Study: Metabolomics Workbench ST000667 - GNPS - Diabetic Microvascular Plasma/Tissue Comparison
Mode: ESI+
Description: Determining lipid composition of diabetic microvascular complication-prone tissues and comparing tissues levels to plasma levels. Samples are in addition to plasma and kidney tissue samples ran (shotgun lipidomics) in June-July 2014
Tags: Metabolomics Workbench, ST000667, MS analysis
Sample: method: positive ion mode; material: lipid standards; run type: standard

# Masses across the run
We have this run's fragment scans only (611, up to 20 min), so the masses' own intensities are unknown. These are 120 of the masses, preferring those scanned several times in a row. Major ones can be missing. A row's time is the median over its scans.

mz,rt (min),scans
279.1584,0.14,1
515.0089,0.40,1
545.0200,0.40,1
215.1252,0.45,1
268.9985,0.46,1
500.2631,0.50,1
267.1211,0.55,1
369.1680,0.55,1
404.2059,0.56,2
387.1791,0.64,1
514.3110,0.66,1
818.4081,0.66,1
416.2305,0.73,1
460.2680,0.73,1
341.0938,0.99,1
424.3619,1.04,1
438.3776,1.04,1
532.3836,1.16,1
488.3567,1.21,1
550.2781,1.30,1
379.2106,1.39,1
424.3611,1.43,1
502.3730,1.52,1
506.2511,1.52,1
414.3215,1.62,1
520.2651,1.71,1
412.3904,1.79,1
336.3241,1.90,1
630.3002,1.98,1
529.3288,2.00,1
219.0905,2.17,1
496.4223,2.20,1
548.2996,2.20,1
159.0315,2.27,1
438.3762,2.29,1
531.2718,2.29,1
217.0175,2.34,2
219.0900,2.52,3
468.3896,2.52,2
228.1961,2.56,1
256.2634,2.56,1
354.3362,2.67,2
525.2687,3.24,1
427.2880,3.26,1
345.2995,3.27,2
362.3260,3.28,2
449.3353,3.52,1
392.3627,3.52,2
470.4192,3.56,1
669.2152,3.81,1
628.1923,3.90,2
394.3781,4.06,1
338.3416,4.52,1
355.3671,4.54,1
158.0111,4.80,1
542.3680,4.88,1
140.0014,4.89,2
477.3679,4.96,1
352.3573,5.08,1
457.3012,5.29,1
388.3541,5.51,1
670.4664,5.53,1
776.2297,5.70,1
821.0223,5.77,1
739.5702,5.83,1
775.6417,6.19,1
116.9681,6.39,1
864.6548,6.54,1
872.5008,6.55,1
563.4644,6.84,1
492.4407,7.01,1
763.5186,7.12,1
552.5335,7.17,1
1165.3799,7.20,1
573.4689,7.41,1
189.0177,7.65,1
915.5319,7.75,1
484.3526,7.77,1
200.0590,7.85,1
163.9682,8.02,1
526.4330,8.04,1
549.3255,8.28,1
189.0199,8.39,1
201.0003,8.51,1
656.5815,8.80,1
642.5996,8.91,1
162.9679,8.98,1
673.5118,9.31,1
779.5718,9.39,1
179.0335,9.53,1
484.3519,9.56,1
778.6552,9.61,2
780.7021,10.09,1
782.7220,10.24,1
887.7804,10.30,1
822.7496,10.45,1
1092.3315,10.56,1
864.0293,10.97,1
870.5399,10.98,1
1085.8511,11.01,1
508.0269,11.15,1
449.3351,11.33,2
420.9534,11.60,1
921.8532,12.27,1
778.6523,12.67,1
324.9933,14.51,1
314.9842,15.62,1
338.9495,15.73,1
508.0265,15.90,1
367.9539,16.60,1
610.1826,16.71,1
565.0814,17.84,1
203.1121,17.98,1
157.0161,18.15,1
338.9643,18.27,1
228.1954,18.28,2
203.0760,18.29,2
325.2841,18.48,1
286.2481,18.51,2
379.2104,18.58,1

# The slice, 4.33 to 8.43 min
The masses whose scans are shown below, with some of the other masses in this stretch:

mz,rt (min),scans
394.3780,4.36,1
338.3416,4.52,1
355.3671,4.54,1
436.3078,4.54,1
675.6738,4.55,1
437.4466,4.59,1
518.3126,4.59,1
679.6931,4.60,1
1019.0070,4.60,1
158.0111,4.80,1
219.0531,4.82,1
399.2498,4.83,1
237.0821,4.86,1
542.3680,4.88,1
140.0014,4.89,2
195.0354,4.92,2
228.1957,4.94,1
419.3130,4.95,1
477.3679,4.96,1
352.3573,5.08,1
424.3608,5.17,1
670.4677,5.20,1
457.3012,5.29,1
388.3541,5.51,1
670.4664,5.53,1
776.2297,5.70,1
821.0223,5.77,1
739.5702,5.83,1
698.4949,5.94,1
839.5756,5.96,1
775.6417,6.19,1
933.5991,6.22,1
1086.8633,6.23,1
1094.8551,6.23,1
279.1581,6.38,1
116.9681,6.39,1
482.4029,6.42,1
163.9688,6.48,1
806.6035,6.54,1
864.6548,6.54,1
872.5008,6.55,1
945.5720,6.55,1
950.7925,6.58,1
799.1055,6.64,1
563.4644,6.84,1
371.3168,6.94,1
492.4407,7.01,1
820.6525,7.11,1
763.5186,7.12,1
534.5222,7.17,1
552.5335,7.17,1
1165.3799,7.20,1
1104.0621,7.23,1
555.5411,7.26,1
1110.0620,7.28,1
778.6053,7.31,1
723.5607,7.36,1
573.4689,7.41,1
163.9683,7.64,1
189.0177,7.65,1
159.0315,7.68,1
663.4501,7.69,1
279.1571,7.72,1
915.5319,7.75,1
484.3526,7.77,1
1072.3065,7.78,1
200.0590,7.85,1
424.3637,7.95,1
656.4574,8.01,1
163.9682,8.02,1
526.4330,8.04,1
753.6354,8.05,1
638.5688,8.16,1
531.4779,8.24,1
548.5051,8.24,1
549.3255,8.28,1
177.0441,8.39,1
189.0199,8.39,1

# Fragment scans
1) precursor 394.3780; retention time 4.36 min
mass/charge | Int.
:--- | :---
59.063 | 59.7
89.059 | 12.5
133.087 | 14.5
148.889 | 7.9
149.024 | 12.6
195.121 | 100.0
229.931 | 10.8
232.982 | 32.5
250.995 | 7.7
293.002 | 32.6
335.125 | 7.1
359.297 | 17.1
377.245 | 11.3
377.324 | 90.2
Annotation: Fragments with one fitting formula: 133.087 C6H13O3+, 89.059 C4H9O2+.

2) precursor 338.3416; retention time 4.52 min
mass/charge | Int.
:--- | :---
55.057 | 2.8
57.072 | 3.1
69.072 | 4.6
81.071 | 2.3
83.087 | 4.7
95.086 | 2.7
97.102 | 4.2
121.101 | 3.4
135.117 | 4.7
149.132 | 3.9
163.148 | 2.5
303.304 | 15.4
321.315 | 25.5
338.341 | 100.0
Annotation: Composition C22H44NO+; not identified further. Estimated probability 1.00. Class: Fatty Acyls.
Peak assignments: 95.086 C7H11+; 97.102 C7H13+; 121.101 C9H13+; 135.117 C10H15+; 149.132 C11H17+; 163.148 C12H19+; 303.304 C22H39+ loss of H2O + NH3; 321.315 C22H41O+ loss of NH3; 338.341 C22H44NO+ (precursor)

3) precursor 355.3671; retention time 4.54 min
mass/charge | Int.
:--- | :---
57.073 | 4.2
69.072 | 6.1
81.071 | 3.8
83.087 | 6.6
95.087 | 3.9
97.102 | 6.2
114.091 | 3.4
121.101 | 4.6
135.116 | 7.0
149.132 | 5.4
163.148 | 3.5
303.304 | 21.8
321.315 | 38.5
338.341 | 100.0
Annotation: Best ion formula, uncertain: C22H47N2O+. Estimated probability 0.81.
Peak assignments: 97.102 C7H13+; 121.101 C9H13+; 135.116 C10H15+; 149.132 C11H17+; 338.341 C22H44NO+ loss of NH3

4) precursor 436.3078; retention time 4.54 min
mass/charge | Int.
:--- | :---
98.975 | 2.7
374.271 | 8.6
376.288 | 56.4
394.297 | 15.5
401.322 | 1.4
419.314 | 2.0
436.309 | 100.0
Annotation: Mass differences fit C2H2O to 394.297, C2H4O2 to 376.288. Ranked ion formulas (unconfirmed): C22H46NO5S+ 0.62. Under C22H46NO5S+: fragment formulas: 394.297 C20H44NO4S+, 376.288 C20H42NO3S+, 374.271 C20H40NO3S+, 98.975 H3O4S+.

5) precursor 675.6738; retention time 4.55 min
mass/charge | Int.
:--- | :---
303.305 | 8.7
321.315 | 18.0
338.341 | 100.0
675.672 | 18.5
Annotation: Composition C44H87N2O2+; not identified further. Estimated probability 0.98.
Peak assignments: 303.305 C22H39+; 321.315 C22H41O+; 338.341 C22H44NO+; 675.672 C44H87N2O2+ (precursor)

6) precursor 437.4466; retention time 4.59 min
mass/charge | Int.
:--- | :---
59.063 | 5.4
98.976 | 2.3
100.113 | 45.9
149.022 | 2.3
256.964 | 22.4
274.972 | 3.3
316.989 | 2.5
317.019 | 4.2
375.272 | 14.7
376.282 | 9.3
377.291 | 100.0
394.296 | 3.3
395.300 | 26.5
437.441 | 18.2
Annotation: C28H57N2O+; most likely C28H56N2O as [M+H]+. No structure assigned.

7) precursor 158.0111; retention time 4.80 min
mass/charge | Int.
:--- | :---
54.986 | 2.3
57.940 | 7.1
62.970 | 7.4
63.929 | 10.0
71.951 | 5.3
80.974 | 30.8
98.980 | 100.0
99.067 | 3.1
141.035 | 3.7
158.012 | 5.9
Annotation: Likely inorganic or metal-containing ion. Estimated probability 0.80.

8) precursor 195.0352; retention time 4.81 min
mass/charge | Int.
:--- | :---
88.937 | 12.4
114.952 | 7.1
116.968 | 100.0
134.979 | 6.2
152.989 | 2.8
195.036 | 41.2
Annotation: Likely inorganic or metal-containing ion. Estimated probability 0.80.

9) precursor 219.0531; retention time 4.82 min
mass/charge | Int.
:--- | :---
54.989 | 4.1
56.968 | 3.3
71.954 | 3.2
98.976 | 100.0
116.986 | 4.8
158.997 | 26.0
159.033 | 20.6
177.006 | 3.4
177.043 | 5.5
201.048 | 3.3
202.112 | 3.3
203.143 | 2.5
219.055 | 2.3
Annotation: Likely metal adduct ion. Estimated probability 0.60.

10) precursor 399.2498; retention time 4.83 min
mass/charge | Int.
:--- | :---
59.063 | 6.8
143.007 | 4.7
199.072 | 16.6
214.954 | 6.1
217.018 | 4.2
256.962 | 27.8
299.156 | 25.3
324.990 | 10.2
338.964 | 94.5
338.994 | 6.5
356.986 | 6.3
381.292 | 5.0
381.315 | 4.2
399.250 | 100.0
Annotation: Best ion formula, uncertain: C18H40O7P+. Some main peaks are unassigned, so the spectrum may be mixed.

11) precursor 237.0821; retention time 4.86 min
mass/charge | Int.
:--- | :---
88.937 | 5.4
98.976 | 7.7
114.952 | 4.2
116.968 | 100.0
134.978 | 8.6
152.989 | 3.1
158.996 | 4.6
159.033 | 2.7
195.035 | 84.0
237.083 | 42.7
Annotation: Likely inorganic or metal-containing ion. Estimated probability 0.93.

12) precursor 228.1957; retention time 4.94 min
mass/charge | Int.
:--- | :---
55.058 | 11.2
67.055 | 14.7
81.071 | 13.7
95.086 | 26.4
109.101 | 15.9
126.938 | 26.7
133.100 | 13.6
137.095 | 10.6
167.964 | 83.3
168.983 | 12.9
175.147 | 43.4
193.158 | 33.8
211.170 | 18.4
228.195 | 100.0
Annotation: Composition C13H26NO2+; not identified further.

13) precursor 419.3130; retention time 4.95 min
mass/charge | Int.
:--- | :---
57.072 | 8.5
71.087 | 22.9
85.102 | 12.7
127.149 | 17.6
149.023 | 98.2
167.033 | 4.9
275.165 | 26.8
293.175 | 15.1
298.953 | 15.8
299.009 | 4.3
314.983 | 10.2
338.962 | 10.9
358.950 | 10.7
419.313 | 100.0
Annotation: Best ion formula, uncertain: C26H43O4+. The call may need more than this one scan. Estimated probability 0.51.
Candidates for C26H42O4 [M+H]+, with the chance of each: Diisononyl phthalate, CC(C)CCCCCCOC(=O)c1ccccc1C(=O)OCCCCCCC(C)C 0.29; Bis(3,5,5-trimethylhexyl) phthalate, CC(CCOC(=O)c1ccccc1C(=O)OCCC(C)CC(C)(C)C)CC(C)(C)C 0.04; none of these 0.67
Peak assignments: 127.149 C9H19+; 149.023 C8H5O3+; 167.033 C8H7O4+; 275.165 C17H23O3+; 293.175 C17H25O4+; 419.313 C26H43O4+ (precursor)

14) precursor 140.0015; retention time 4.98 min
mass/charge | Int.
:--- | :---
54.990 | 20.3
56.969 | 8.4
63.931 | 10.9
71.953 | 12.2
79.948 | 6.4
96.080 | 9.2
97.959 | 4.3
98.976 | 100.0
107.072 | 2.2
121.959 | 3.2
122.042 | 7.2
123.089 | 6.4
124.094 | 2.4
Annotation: Likely inorganic or metal-containing ion. Estimated probability 0.80.

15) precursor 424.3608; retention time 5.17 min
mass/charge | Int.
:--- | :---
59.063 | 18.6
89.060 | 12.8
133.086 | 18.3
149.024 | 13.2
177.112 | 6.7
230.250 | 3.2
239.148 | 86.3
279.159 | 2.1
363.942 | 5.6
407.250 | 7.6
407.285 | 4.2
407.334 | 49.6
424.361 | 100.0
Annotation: Laureth-5, CCCCCCCCCCCCOCCOCCOCCOCCOCCO or a close isomer (C22H46O6, [M+NH4]+). Estimated probability 0.92.
Candidates for C22H46O6 [M+NH4]+, with the chance of each: Laureth-5, CCCCCCCCCCCCOCCOCCOCCOCCOCCO 0.38; CCCCCCCCCCC(C)OCCOCCOCCOCCOCCO 0.04; none of these 0.58
Peak assignments: 239.148 C10H23O6+; 407.334 C22H47O6+ loss of NH3; 424.361 C22H50NO6+ (precursor)

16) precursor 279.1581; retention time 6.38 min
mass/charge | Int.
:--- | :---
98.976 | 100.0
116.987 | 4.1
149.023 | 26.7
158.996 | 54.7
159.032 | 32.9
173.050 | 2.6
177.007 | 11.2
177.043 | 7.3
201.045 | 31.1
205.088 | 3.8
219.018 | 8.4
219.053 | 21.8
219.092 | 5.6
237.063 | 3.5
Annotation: Likely calcium adduct ion: CaC10H27N2O4+. Estimated probability 0.73.

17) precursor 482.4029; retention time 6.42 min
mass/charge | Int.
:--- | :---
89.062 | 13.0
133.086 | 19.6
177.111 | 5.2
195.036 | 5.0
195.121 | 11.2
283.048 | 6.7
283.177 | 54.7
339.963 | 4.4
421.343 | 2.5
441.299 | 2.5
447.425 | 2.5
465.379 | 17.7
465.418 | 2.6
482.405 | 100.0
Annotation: Best ion formula, uncertain: C25H56NO7+. The call may need more than this one scan. Estimated probability 0.56.
Candidates for C25H52O7 [M+NH4]+, with the chance of each: CCCCCCCCCCCCCOCCOCCOCCOCCOCCOCCO 0.14; CCCCCCCCCCCC(C)OCCOCCOCCOCCOCCOCCO (in silico) 0.05; none of these 0.81
Peak assignments: 283.177 C12H27O7+; 465.379 C25H53O7+ loss of NH3; 482.405 C25H56NO7+ (precursor)

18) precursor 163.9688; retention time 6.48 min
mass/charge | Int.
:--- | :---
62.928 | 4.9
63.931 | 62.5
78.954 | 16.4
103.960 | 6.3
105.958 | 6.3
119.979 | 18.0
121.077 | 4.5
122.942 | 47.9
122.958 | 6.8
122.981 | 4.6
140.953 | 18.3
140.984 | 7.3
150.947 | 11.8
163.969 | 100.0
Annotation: Likely inorganic or metal-containing ion. Estimated probability 0.80.

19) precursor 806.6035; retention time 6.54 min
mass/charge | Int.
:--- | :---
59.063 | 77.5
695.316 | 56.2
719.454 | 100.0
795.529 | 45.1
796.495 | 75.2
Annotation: Best ion formula, uncertain: C47H85NO7P+.

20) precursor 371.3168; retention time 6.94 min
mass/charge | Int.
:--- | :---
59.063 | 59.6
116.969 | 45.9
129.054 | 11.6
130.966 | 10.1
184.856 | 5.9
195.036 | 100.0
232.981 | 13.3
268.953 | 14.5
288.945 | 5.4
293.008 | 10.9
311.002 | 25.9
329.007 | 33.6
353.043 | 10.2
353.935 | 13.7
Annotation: Best ion formula, uncertain: C22H43O4+. The call may need more than this one scan. Some main peaks are unassigned, so the spectrum may be mixed.

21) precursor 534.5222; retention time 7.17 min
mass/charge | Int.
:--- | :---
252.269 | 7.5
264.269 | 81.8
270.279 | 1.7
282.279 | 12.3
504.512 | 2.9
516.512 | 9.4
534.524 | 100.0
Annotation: Composition C35H68NO2+; not identified further. Estimated probability 1.00.
Peak assignments: 252.269 C17H34N+; 264.269 C18H34N+; 282.279 C18H36NO+; 516.512 C35H66NO+ loss of H2O; 534.524 C35H68NO2+ (precursor)

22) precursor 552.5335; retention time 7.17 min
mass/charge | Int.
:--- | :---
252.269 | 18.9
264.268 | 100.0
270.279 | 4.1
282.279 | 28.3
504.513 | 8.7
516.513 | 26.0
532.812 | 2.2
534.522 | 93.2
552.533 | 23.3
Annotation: Lipid: Cer 18:1;O2/17:0 (C35H69NO3, [M+H]+). Double-bond positions are not determined.
Peak assignments: 252.269 C17H34N+; 264.268 C18H34N+; 270.279 C17H36NO+; 282.279 C18H36NO+; 504.513 C34H66NO+ loss of CH4O2; 516.513 C35H66NO+ loss of 2 H2O; 534.522 C35H68NO2+ loss of H2O; 552.533 C35H70NO3+ (precursor)

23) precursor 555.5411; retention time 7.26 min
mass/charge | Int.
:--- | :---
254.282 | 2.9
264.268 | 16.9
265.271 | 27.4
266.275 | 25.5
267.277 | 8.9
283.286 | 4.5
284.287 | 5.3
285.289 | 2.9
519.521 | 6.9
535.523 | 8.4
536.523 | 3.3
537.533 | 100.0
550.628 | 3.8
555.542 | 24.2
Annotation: Mass differences fit H2O to 537.533. Ranked ion formulas (unconfirmed): C34H71N2O3+ 0.69. If right, neutral C34H70N2O3, [M+H]+. Under C34H71N2O3+: fragments: 537.533 C34H69N2O2+, 264.268 C18H34N+.

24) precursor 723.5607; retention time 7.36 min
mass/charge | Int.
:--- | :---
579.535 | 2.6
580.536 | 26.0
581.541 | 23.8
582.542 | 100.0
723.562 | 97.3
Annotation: Mass differences fit C2H8NO4P to 582.542. Ranked ion formulas (unconfirmed): C38H80N2O8P+ 0.09.

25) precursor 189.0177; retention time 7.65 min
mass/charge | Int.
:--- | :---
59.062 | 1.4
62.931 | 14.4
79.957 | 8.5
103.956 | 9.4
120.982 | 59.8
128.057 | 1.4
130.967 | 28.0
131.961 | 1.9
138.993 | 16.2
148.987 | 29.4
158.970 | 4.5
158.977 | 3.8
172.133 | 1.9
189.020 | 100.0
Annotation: Likely inorganic or metal-containing ion. Estimated probability 0.80.

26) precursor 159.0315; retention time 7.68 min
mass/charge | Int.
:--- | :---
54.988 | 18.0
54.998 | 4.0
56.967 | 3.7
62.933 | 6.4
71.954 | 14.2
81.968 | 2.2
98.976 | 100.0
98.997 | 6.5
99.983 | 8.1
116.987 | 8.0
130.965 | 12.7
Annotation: Likely inorganic or metal-containing ion. Estimated probability 0.80.

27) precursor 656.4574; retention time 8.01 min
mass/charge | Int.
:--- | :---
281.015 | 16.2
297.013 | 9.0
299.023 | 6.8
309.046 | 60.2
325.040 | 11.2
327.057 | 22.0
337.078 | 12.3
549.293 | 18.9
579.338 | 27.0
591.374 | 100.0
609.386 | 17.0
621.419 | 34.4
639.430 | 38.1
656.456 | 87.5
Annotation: Mass differences fit NH3 to 639.430, H2O + NH3 to 621.419.

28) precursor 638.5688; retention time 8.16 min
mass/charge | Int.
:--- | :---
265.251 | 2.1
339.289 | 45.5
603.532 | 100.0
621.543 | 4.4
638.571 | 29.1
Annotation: C39H76NO5+; most likely C39H72O5 as [M+NH4]+. No structure assigned. Estimated probability 0.85.
Peak assignments: 339.289 C21H39O3+; 603.532 C39H71O4+ loss of H2O + NH3; 621.543 C39H73O5+ loss of NH3; 638.571 C39H76NO5+ (precursor)

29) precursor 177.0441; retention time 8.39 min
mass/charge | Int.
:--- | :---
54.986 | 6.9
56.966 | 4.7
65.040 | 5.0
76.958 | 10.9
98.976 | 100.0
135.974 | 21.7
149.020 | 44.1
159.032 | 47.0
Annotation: Likely calcium adduct ion: CaC5H13O4+. Estimated probability 0.81.

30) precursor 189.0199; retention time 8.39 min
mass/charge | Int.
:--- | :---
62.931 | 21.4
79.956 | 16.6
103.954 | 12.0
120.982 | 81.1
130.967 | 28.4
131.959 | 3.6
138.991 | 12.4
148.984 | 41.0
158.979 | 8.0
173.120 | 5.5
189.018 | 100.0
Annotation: Likely inorganic or metal-containing ion. Estimated probability 0.80.

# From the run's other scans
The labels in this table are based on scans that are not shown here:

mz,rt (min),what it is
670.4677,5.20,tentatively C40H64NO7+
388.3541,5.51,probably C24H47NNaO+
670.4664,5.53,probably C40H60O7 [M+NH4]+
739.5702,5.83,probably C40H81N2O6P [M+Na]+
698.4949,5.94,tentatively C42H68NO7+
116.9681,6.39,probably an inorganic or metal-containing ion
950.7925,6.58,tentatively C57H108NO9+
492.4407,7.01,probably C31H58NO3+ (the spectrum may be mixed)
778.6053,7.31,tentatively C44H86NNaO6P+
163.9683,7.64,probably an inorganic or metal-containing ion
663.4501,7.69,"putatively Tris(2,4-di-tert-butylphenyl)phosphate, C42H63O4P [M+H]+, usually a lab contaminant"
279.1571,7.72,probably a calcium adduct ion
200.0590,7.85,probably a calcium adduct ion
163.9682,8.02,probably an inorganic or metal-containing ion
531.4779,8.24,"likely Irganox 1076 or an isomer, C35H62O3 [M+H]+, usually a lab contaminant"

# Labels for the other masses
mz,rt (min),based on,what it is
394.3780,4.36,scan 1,unassigned
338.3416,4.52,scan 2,C22H44NO+
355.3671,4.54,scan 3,tentatively C22H47N2O+
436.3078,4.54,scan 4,unassigned
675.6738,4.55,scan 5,C44H87N2O2+
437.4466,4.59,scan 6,probably C28H56N2O [M+H]+
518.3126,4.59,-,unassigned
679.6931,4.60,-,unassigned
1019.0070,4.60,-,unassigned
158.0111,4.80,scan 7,probably an inorganic or metal-containing ion
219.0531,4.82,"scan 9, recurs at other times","probably a metal adduct ion (perhaps background, or a peak's tail)"
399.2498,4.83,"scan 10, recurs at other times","tentatively C18H40O7P+ (the spectrum may be mixed) (perhaps background, or a peak's tail)"
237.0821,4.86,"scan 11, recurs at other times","probably an inorganic or metal-containing ion (perhaps background, or a peak's tail)"
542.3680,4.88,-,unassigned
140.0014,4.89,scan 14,probably an inorganic or metal-containing ion
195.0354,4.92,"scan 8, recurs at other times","probably an inorganic or metal-containing ion (perhaps background, or a peak's tail)"
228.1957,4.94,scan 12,probably C13H26NO2+
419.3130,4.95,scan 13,tentatively C26H43O4+
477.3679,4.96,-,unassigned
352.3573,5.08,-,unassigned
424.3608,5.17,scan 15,"Laureth-5 or an isomer, C22H46O6 [M+NH4]+, usually a lab contaminant"
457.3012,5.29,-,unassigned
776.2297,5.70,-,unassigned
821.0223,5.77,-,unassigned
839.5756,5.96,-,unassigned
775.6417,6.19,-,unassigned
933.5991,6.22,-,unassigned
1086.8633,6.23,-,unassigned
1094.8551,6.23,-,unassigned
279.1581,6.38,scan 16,probably a calcium adduct ion
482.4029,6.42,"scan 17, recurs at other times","tentatively C25H56NO7+ (perhaps background, or a peak's tail)"
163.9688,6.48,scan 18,probably an inorganic or metal-containing ion
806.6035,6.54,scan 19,tentatively C47H85NO7P+
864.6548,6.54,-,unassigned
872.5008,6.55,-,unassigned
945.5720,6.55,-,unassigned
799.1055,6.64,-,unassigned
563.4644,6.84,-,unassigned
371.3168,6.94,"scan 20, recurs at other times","tentatively C22H43O4+ (the spectrum may be mixed) (perhaps background, or a peak's tail)"
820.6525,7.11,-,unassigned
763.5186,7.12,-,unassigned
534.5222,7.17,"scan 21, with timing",probably [M+H-H2O]+ of the molecule that gives 552.5335 (Cer 18:1;O2/17:0)
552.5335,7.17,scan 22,"Cer 18:1;O2/17:0, C35H69NO3 [M+H]+"
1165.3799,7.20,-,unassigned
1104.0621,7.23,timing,probably [2M+H]+ of the molecule that gives 552.5335 (Cer 18:1;O2/17:0)
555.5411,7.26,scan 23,unassigned
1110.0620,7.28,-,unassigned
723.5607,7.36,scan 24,unassigned
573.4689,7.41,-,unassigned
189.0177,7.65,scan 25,probably an inorganic or metal-containing ion
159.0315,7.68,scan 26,probably an inorganic or metal-containing ion
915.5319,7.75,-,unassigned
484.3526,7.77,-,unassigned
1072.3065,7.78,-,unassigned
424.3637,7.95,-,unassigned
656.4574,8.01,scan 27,unassigned
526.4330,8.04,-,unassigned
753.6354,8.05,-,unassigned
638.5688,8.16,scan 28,probably C39H72O5 [M+NH4]+
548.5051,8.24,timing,"probably [M+NH4]+ of the molecule that gives 531.4779 (likely Irganox 1076 or an isomer), usually a lab contaminant"
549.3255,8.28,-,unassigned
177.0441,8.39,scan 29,probably a calcium adduct ion
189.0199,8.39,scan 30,probably an inorganic or metal-containing ion

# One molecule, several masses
- At 7.17 min, 3 masses probably come from one molecule, Cer 18:1;O2/17:0 (C35H69NO3): 552.5335 [M+H]+, 534.5222 [M+H-H2O]+ and 1104.0621 [2M+H]+.
- At 8.24 min, 2 masses probably come from one molecule, likely Irganox 1076 or an isomer (C35H62O3), usually a lab contaminant: 531.4779 [M+H]+ and 548.5051 [M+NH4]+.